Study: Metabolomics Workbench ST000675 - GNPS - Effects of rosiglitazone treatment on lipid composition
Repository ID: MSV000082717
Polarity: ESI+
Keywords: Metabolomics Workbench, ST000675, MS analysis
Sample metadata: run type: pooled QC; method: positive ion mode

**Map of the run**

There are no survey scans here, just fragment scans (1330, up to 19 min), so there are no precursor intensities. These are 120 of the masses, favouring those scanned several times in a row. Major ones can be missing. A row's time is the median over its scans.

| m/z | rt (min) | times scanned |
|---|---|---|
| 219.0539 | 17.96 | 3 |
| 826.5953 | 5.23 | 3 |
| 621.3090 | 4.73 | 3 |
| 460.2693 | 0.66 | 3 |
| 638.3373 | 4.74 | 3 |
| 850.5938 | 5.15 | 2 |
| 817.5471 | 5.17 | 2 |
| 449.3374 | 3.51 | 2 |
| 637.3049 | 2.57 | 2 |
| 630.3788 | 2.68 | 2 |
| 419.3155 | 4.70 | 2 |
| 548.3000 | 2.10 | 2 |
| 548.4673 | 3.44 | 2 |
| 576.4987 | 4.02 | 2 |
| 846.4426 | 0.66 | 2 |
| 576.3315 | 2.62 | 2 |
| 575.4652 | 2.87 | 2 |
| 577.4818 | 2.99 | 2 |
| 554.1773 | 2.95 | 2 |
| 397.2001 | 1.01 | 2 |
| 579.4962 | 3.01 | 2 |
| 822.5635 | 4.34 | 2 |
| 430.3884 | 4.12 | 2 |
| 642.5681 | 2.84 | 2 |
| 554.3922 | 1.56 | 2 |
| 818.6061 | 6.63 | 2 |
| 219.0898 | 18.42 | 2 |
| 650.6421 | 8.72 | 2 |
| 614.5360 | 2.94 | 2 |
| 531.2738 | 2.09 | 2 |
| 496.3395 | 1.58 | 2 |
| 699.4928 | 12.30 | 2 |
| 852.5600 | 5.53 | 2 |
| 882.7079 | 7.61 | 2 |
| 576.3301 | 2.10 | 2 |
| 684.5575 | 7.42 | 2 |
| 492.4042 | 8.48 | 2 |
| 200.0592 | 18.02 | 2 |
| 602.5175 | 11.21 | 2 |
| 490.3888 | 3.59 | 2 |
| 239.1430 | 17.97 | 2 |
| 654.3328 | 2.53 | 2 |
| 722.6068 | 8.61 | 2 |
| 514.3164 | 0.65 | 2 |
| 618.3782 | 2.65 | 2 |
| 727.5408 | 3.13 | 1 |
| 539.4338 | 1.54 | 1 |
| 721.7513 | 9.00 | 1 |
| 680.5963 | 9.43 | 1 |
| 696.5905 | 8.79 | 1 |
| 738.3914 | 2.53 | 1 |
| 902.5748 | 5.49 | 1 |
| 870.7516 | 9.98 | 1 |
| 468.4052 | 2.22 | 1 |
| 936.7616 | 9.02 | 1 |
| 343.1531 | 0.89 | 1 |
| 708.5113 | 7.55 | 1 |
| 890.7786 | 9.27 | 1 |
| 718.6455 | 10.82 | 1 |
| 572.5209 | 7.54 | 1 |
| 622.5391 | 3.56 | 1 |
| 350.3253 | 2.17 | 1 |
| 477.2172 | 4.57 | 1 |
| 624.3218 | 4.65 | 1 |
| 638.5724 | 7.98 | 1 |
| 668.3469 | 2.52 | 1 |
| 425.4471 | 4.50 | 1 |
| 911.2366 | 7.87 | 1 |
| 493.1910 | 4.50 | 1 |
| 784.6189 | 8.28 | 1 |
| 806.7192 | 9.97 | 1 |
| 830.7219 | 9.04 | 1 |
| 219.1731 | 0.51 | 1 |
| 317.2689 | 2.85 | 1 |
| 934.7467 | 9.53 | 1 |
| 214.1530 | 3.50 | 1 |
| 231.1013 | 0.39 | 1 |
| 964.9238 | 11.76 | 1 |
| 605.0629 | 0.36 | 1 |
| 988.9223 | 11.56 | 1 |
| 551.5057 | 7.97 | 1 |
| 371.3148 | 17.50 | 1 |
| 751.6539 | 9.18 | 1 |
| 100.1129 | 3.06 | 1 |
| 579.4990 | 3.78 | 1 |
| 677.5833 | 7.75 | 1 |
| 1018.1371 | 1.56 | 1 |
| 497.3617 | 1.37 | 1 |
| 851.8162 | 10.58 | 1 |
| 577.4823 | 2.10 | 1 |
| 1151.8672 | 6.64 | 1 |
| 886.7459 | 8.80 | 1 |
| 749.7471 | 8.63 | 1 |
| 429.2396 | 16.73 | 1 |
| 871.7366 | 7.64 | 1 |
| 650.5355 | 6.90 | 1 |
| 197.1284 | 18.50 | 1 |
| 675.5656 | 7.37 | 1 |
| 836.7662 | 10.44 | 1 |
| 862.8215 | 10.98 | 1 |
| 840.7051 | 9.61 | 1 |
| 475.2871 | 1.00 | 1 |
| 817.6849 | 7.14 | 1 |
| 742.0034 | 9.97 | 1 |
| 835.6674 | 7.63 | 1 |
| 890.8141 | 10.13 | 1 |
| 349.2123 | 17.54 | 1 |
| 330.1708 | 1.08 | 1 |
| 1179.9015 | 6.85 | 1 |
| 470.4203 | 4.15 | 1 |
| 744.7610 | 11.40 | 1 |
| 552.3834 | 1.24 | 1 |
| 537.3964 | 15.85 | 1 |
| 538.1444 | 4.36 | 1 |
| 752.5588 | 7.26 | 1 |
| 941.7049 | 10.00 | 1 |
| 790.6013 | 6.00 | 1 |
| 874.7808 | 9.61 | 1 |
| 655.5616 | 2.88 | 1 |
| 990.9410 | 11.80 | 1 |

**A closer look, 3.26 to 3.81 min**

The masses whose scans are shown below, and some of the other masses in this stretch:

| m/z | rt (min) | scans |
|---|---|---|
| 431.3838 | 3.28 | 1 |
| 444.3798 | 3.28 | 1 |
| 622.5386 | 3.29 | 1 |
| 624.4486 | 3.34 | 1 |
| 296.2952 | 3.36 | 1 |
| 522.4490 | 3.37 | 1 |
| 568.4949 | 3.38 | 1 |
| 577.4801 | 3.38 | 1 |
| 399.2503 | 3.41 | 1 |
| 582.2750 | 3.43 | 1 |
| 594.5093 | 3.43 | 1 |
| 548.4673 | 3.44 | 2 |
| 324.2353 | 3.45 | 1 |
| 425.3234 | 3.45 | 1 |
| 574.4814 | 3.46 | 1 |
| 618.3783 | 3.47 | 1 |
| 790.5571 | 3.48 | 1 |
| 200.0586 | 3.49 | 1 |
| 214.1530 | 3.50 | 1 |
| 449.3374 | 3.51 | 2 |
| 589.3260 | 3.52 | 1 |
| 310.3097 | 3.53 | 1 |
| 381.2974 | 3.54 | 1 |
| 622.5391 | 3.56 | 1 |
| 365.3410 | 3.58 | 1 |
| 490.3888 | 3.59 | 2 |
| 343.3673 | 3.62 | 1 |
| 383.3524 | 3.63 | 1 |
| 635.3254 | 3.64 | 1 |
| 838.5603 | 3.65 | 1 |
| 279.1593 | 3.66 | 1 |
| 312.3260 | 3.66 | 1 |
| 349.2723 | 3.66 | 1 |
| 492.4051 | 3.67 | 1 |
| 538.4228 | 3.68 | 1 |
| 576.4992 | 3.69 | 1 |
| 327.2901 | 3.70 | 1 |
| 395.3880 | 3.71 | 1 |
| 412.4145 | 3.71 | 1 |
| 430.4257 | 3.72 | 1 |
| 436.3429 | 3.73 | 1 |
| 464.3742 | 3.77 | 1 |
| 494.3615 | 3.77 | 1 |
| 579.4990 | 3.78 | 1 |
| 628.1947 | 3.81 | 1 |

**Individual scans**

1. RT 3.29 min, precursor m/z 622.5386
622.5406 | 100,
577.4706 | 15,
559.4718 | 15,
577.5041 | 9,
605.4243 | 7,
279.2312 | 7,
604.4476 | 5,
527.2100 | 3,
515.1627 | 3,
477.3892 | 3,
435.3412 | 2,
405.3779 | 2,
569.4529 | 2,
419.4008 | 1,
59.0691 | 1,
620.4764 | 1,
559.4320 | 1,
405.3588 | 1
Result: Best ion formula, uncertain: C38H72NO5+. A better scan would help confirm this.

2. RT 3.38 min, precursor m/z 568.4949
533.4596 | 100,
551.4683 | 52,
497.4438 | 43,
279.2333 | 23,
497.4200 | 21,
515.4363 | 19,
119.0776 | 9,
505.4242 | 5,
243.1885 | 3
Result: Mass differences fit NH3 to 551.4683, H2O + NH3 to 533.4596. Ranked ion formulas (unconfirmed): C34H66NO5+ 0.62. The first would be C34H62O5 as [M+NH4]+. Under C34H66NO5+: assigned product ions: 551.4683 C34H63O5+, 533.4596 C34H61O4+, 505.4242 C32H57O4+, 497.4200 C30H57O5+, 279.2333 C18H31O2+.

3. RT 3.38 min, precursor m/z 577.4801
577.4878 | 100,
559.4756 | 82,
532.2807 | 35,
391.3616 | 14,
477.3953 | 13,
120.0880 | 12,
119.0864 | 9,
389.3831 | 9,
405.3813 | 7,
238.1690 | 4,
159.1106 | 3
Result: Best ion formula, uncertain: C36H65O5+. Another ion of the same compound would help confirm this.
Peak formulas, by exact mass: m/z 577.4878 C36H65O5+ (precursor) | m/z 559.4756 C36H63O4+ (loss of H2O) | m/z 477.3953 C30H53O4+ | m/z 119.0864 C9H11+

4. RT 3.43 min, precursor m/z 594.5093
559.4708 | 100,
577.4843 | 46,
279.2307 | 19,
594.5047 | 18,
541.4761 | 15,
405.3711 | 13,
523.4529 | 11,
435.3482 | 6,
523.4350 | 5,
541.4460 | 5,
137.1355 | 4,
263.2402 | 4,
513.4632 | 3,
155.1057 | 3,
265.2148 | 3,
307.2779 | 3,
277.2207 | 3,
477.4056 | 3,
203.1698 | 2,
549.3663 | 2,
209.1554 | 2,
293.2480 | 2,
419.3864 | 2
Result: C36H68NO5+; most likely C36H64O5 as [M+NH4]+. No structure assigned.
Peak formulas, by exact mass: m/z 594.5047 C36H68NO5+ (precursor) | m/z 577.4843 C36H65O5+ (loss of NH3) | m/z 559.4708 C36H63O4+ (loss of H2O + NH3) | m/z 523.4529 C36H59O2+ | m/z 523.4350 C32H59O5+ (loss of C4H9N) | m/z 435.3482 C27H47O4+ | m/z 405.3711 C27H49O2+ | m/z 279.2307 C18H31O2+

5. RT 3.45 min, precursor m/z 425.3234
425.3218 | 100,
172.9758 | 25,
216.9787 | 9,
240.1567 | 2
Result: The ion is C23H46NaO5+. Another ion of the same compound would help confirm this.

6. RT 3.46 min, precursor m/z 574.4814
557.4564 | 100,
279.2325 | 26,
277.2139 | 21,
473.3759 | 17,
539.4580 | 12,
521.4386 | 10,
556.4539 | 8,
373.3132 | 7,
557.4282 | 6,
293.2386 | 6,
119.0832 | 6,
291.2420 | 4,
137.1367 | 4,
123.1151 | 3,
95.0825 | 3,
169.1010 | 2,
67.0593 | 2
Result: The ion is C36H64NO4+. A better scan would help confirm this.
Peak formulas, by exact mass: m/z 557.4564 C36H61O4+ (loss of NH3) | m/z 521.4386 C36H57O2+ (loss of 2 H2O + NH3) | m/z 373.3132 C25H41O2+ | m/z 279.2325 C18H31O2+

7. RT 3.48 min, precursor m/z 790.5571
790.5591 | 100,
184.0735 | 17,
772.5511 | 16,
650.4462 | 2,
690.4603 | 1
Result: Best ion formula, uncertain: C42H81NO10P+. Likely class: Glycerophospholipids.
Peak formulas, by exact mass: m/z 790.5591 C42H81NO10P+ (precursor) | m/z 772.5511 C42H79NO9P+ (loss of H2O) | m/z 184.0735 C5H15NO4P+

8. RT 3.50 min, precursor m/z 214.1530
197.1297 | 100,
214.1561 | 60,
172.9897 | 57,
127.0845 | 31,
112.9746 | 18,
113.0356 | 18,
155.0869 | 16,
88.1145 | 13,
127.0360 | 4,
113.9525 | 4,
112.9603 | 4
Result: Best ion formula, uncertain: C10H20N3O2+. The call may need more than this one scan.

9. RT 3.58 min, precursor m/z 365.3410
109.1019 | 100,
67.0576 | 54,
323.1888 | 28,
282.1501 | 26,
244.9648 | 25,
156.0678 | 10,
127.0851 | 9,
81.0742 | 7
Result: Best ion formula, uncertain: C24H45O2+.

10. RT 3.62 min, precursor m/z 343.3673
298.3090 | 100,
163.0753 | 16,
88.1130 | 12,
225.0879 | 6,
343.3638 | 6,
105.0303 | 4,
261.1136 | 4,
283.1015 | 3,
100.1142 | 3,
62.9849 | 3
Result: Mass differences fit C2H7N to 298.3090. Fragments with one fitting formula: 88.1130 C5H14N+. Ranked ion formulas (unconfirmed): C21H47N2O+ 0.40.

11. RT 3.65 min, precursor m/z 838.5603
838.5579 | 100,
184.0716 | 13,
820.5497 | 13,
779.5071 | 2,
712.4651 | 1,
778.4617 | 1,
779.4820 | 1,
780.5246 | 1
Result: The ion is C46H81NO10P+. Likely class: Glycerophospholipids.
Peak formulas, by exact mass: m/z 838.5579 C46H81NO10P+ (precursor) | m/z 820.5497 C46H79NO9P+ (loss of H2O) | m/z 779.5071 C43H74NO9P+• | m/z 779.4820 C43H72O10P+ (loss of C3H9N)

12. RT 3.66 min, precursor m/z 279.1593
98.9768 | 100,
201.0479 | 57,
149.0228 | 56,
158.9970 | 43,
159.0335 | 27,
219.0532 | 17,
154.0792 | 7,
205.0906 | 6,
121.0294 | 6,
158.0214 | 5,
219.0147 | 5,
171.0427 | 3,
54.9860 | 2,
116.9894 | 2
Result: Reads as calcium adduct ion (CaC10H27N2O4+).

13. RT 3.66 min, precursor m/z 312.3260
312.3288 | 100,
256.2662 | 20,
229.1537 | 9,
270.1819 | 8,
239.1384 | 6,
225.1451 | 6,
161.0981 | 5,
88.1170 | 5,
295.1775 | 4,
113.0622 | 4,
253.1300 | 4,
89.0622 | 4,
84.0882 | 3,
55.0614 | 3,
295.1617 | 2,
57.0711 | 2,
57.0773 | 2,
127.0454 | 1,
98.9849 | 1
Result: Best ion formula, uncertain: C20H42NO+.

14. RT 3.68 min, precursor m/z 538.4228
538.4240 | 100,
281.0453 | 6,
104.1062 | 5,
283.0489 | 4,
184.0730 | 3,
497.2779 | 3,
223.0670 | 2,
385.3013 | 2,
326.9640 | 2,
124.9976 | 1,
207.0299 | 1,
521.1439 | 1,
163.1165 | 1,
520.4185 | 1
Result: Best ion formula, uncertain: C28H61NO6P+.

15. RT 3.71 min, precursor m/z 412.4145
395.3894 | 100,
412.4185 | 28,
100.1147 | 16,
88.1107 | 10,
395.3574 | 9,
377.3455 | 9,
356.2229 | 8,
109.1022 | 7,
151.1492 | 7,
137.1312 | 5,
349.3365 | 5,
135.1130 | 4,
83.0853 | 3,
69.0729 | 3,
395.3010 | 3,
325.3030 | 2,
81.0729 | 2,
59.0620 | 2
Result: C26H54NO2+; most likely C26H50O2 as [M+NH4]+. No structure assigned. A better scan would help confirm this.
Peak formulas, by exact mass: m/z 412.4185 C26H54NO2+ (precursor) | m/z 395.3894 C26H51O2+ (loss of NH3) | m/z 151.1492 C11H19+ | m/z 109.1022 C8H13+

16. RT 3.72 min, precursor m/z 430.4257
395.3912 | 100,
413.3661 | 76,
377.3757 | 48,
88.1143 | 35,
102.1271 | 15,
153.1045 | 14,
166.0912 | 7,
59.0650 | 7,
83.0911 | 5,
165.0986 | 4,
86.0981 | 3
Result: Best ion formula, uncertain: C26H56NO3+.
Peak formulas, by exact mass: m/z 395.3912 C26H51O2+ (loss of H2O + NH3) | m/z 377.3757 C26H49O+ (loss of 2 H2O + NH3) | m/z 102.1271 C6H16N+

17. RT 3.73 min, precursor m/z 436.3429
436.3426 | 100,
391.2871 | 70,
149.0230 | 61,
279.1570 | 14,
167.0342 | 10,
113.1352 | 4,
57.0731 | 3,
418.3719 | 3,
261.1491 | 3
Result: C26H46NO4+; most likely C26H42O4 as [M+NH4]+. No structure assigned. Likely class: Benzene and substituted derivatives.
Peak formulas, by exact mass: m/z 436.3426 C26H46NO4+ (precursor) | m/z 391.2871 C24H39O4+ (loss of C2H7N) | m/z 167.0342 C8H7O4+ | m/z 149.0230 C8H5O3+

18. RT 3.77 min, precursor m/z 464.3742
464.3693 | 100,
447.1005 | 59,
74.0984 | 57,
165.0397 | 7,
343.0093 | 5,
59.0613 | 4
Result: Reads as siloxane background ion. A better scan would help confirm this.

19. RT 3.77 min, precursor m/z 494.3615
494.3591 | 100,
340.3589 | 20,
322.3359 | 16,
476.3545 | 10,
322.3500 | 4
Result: Best ion formula, uncertain: C25H53NO6P+. A better scan would help confirm this.

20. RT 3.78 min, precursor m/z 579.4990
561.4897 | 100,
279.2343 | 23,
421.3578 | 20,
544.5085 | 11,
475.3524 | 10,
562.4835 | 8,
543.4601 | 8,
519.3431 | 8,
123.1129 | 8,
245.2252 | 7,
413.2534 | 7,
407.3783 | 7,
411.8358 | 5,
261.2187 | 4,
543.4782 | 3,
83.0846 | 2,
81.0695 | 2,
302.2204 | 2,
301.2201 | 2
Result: Mass differences fit H2O to 561.4897. Ranked ion formulas (unconfirmed): C35H68N2O2P+ 0.10.

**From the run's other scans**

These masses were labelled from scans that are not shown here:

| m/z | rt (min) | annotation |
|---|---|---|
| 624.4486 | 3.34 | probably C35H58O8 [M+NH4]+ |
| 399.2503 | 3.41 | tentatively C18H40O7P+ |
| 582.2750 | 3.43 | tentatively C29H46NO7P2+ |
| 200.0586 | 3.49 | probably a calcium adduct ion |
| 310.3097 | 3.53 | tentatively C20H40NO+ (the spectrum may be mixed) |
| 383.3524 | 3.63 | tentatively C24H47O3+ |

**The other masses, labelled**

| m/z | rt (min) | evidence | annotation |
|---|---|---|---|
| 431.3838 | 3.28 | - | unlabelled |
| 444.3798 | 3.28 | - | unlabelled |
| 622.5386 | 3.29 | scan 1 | tentatively C38H72NO5+ |
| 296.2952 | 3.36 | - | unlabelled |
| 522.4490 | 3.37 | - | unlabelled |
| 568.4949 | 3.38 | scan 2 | unlabelled |
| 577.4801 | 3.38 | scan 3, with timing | probably [M+H]+ of the molecule that gives 594.5093 (C36H64O5) |
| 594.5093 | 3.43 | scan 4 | probably C36H64O5 [M+NH4]+ |
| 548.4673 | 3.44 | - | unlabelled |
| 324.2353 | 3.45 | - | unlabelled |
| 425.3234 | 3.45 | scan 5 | probably C23H46NaO5+ |
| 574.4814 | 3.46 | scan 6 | probably C36H64NO4+ |
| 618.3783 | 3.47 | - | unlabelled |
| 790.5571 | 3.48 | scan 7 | tentatively C42H81NO10P+ |
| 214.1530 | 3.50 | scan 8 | tentatively C10H20N3O2+ |
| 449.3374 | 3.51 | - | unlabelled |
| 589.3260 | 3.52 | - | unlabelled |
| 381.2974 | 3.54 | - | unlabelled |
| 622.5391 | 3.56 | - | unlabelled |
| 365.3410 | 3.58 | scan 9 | tentatively C24H45O2+ |
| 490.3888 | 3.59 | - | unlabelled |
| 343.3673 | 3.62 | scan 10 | unlabelled |
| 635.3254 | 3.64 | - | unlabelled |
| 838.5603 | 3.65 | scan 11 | C46H81NO10P+ |
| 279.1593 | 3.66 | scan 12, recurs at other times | probably a calcium adduct ion (perhaps background, or a peak's tail) |
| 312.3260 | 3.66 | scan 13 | tentatively C20H42NO+ |
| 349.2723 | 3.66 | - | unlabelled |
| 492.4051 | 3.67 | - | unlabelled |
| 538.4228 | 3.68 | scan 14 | tentatively C28H61NO6P+ |
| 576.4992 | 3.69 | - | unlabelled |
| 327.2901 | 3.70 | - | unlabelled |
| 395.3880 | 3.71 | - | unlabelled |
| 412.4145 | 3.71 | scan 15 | probably C26H50O2 [M+NH4]+ |
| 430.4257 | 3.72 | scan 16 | tentatively C26H56NO3+ |
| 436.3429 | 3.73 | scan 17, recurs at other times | probably C26H42O4 [M+NH4]+ (perhaps background, or a peak's tail) |
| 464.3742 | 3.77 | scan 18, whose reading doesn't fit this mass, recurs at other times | unlabelled (perhaps background, or a peak's tail) |
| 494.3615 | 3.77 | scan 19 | tentatively C25H53NO6P+ |
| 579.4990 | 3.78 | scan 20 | unlabelled |
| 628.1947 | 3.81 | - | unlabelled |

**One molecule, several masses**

- At 3.43 min, 2 masses probably come from one molecule, C36H64O5: 594.5093 [M+NH4]+ and 577.4801 [M+H]+.